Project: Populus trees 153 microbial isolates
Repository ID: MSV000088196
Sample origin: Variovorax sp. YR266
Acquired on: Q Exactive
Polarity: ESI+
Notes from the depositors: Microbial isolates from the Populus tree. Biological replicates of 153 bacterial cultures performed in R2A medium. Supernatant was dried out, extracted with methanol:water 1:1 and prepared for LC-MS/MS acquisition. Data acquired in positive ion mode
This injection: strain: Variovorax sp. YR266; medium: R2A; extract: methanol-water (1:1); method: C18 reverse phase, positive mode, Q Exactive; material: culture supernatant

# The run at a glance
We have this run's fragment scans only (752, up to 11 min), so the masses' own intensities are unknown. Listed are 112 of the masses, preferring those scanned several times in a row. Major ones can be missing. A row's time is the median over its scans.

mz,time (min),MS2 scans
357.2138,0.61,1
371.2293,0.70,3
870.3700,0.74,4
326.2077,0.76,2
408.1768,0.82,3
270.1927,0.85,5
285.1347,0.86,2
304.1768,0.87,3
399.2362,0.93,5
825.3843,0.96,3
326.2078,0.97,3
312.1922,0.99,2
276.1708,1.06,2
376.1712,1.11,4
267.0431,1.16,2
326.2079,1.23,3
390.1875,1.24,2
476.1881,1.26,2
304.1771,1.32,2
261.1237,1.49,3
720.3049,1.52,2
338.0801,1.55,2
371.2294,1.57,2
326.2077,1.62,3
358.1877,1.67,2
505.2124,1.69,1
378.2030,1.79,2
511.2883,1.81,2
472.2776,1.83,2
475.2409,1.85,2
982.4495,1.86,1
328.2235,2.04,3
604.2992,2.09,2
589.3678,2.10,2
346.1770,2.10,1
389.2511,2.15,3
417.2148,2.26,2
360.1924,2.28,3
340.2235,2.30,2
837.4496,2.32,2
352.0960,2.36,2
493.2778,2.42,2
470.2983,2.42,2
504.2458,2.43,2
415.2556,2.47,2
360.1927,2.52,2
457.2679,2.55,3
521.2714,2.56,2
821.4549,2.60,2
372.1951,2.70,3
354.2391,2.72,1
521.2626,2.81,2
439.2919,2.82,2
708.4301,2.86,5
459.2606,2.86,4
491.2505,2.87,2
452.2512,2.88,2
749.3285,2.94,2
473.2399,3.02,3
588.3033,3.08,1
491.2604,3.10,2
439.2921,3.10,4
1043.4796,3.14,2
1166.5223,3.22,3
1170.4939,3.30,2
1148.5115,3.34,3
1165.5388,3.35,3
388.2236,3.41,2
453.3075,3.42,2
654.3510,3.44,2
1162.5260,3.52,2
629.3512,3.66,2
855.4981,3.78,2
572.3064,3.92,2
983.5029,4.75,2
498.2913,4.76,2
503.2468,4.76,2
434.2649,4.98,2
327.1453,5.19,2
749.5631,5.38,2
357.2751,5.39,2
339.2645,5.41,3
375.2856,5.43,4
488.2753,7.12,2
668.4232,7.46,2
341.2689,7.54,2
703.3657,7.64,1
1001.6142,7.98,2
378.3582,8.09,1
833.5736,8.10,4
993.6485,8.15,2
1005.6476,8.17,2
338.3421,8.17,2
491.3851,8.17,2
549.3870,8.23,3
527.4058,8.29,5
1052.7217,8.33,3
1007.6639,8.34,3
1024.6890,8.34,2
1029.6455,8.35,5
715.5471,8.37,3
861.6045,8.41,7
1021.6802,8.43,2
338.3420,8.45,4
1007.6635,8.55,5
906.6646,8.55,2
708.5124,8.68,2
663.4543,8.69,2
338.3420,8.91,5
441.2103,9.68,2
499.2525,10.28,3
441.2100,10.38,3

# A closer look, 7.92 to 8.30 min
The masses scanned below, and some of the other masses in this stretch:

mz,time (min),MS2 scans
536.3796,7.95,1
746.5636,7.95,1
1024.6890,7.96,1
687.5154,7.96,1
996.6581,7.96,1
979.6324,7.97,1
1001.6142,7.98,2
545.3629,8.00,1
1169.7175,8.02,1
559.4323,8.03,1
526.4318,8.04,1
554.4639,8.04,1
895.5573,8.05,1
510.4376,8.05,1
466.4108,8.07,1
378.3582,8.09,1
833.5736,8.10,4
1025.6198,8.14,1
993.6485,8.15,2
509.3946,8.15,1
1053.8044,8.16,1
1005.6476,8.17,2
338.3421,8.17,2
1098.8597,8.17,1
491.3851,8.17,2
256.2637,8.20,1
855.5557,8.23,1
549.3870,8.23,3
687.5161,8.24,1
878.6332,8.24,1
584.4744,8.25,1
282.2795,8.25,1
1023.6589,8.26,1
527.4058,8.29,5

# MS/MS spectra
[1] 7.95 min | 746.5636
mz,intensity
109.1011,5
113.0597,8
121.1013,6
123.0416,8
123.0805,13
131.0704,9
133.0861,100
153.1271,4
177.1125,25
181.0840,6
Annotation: Tentatively CCCCCCCCCCCCCOCCOCCOCCOCCOCCOCCOCCOCCOCCOCCOCCOCCO or a related isomer (C37H76O13, [M+NH4]+). Confidence 0.51.
Structure candidates for C37H76O13 [M+NH4]+, most likely first:
CCCCCCCCCCCCCOCCOCCOCCOCCOCCOCCOCCOCCOCCOCCOCCOCCO: 0.17
CC(C)CCCCCCCCCCOCCOCCOCCOCCOCCOCCOCCOCCOCCOCCOCCOCCO: 0.08
CCCCCCCCCCOCCOCCOCCOCCOCCOCCOCCOCCOCCOCCOCCOCCOC(C)C: 0.04
CCCCCCCCOCCOCCOCCOCCOCCOCCOCCOCCOCCOCCOCCOCCOCC(C)CC: 0.04
CCCCCCC(CCCCC)COCCOCCOCCOCCOCCOCCOCCOCCOCCOCCOCCOCCO: 0.04
none of these: 0.63
Annotated peaks:
109.1011: C8H13+
113.0597: C6H9O2+
121.1013: C9H13+
123.0805: C8H11O+
131.0704: C6H11O3+
133.0861: C6H13O3+
153.1271: C10H17O+
177.1125: C8H17O4+

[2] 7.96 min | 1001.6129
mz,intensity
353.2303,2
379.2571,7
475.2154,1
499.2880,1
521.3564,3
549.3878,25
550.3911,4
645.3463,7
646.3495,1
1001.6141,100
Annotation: Ion formula probably C49H90N2NaO17+.

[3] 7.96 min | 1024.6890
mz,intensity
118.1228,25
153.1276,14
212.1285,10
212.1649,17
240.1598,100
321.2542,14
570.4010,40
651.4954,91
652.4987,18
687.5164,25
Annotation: Fragments with one fitting formula: 153.1276 C10H17O+, 118.1228 C6H16NO+.

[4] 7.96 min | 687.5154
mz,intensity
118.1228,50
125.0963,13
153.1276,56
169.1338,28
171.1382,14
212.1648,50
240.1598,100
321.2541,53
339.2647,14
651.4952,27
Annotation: C37H71N2O9+; most likely C37H70N2O9 as [M+H]+. No structure assigned. Confidence 0.82.
Annotated peaks:
118.1228: C6H16NO+
125.0963: C8H13O+
153.1276: C10H17O+
169.1338: C9H17N2O+
171.1382: C10H19O2+
212.1648: C12H22NO2+
240.1598: C13H22NO3+
321.2541: C19H33N2O2+
339.2647: C19H35N2O3+
651.4952: C37H67N2O7+

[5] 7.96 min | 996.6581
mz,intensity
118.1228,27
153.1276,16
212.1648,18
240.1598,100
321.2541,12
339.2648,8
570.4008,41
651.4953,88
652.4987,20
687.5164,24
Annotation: Ion formula probably C49H94N3O17+. This ion alone may not settle the call. Confidence 0.85.
Annotated peaks:
118.1228: C6H16NO+
153.1276: C10H17O+
212.1648: C12H22NO2+
240.1598: C13H22NO3+
321.2541: C19H33N2O2+
339.2648: C19H35N2O3+
570.4008: C31H56NO8+
651.4953: C37H67N2O7+
687.5164: C37H71N2O9+

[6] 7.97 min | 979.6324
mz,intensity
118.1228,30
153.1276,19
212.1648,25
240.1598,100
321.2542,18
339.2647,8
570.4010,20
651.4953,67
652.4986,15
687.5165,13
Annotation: C49H91N2O17+; most likely C49H90N2O17 as [M+H]+. No structure assigned. Confidence 0.85.
Annotated peaks:
118.1228: C6H16NO+
153.1276: C10H17O+
212.1648: C12H22NO2+
240.1598: C13H22NO3+
321.2542: C19H33N2O2+
339.2647: C19H35N2O3+
570.4010: C31H56NO8+
651.4953: C37H67N2O7+
687.5165: C37H71N2O9+

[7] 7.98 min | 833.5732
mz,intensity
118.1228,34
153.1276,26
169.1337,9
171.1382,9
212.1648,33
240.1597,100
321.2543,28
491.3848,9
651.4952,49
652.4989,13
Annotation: C43H81N2O13+; most likely C43H80N2O13 as [M+H]+. No structure assigned. Confidence 0.87.
Annotated peaks:
118.1228: C6H16NO+
153.1276: C10H17O+
169.1337: C9H17N2O+
171.1382: C10H19O2+
212.1648: C12H22NO2+
240.1597: C13H22NO3+
321.2543: C19H33N2O2+
491.3848: C29H51N2O4+
651.4952: C37H67N2O7+

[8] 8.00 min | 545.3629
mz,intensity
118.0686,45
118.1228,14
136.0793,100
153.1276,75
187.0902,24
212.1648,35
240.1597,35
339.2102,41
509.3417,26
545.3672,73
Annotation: Losses from the precursor: 2 H2O to 509.3417. Fragments with one fitting formula: 153.1276 C10H17O+, 118.1228 C6H16NO+.

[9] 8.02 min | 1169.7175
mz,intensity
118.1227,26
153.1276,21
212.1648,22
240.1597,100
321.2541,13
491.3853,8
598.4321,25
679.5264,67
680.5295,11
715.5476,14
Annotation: Fragments with one fitting formula: 153.1276 C10H17O+, 118.1227 C6H16NO+.

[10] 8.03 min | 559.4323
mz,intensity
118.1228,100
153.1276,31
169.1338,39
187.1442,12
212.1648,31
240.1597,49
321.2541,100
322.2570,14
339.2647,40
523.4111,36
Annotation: Ion formula probably C30H59N2O7+. This ion alone may not settle the call. Confidence 0.66.
Annotated peaks:
118.1228: C6H16NO+
153.1276: C10H17O+
169.1338: C9H17N2O+
187.1442: C9H19N2O2+
212.1648: C12H22NO2+
240.1597: C13H22NO3+
339.2647: C19H35N2O3+
523.4111: C30H55N2O5+

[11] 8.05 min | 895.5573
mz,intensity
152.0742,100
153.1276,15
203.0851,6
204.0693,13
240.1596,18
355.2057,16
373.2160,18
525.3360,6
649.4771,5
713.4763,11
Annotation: Fragments with one fitting formula: 153.1276 C10H17O+.

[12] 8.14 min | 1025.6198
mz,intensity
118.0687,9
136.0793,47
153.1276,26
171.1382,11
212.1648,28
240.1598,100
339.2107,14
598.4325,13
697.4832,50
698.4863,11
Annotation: Fragments with one fitting formula: 171.1382 C10H19O2+, 153.1276 C10H17O+.

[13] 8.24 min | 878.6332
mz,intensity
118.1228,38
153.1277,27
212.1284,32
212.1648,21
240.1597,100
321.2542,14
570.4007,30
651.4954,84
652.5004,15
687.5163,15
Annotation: Ion formula probably C45H88N3O13+. This ion alone may not settle the call. Confidence 0.54.
Annotated peaks:
118.1228: C6H16NO+
153.1277: C10H17O+
212.1284: C11H18NO3+
212.1648: C12H22NO2+
240.1597: C13H22NO3+
321.2542: C19H33N2O2+
570.4007: C31H56NO8+
687.5163: C37H71N2O9+

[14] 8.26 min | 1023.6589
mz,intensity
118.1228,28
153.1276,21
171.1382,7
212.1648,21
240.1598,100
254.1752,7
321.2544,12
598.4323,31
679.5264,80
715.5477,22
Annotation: Ion formula probably C48H87N12O12+. This ion alone may not settle the call. Confidence 0.84.
Annotated peaks:
118.1228: C6H16NO+
153.1276: C10H17O+
171.1382: C10H19O2+
212.1648: C12H22NO2+
240.1598: C13H22NO3+
254.1752: C14H24NO3+
321.2544: C19H33N2O2+

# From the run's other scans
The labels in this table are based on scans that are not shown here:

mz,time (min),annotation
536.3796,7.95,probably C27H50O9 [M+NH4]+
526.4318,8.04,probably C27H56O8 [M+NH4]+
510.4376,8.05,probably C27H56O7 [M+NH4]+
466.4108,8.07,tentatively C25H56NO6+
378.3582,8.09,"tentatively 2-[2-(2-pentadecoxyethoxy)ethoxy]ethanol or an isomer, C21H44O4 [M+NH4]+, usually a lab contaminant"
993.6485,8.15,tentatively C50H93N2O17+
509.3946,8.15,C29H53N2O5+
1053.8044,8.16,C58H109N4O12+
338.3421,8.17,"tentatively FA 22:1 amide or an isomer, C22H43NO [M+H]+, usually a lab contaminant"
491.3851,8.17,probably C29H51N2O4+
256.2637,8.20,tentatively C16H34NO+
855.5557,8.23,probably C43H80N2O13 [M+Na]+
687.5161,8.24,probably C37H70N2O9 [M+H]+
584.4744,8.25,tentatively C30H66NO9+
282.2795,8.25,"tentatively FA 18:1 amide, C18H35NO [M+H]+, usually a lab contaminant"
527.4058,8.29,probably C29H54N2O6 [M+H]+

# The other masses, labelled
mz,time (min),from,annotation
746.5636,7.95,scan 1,"tentatively CCCCCCCCCCCCCOCCOCCOCCOCCOCCOCCOCCOCCOCCOCCOCCOCCO or an isomer, C37H76O13 [M+NH4]+, usually a lab contaminant"
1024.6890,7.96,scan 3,not assigned
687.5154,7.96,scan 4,probably C37H70N2O9 [M+H]+
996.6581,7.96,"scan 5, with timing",probably [M+NH4]+ of the molecule that gives 979.6324 (C49H90N2O17)
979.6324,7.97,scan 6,probably C49H90N2O17 [M+H]+
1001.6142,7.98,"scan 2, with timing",probably [M+Na]+ of the molecule that gives 979.6324 (C49H90N2O17)
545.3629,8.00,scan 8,not assigned
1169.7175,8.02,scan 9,not assigned
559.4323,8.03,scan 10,tentatively C30H59N2O7+
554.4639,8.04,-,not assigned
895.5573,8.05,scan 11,not assigned
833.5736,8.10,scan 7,probably C43H80N2O13 [M+H]+
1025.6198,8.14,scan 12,not assigned
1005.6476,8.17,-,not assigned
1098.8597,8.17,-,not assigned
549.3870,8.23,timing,probably [M+Na]+ of the molecule that gives 527.4058 (C29H54N2O6)
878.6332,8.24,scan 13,tentatively C45H88N3O13+
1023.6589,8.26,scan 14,tentatively C48H87N12O12+

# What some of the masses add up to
- At 7.97 min, 3 masses probably come from one molecule, C49H90N2O17: 979.6324 [M+H]+, 1001.6142 [M+Na]+ and 996.6581 [M+NH4]+.
- At 8.29 min, 2 masses probably come from one molecule, C29H54N2O6: 527.4058 [M+H]+ and 549.3870 [M+Na]+.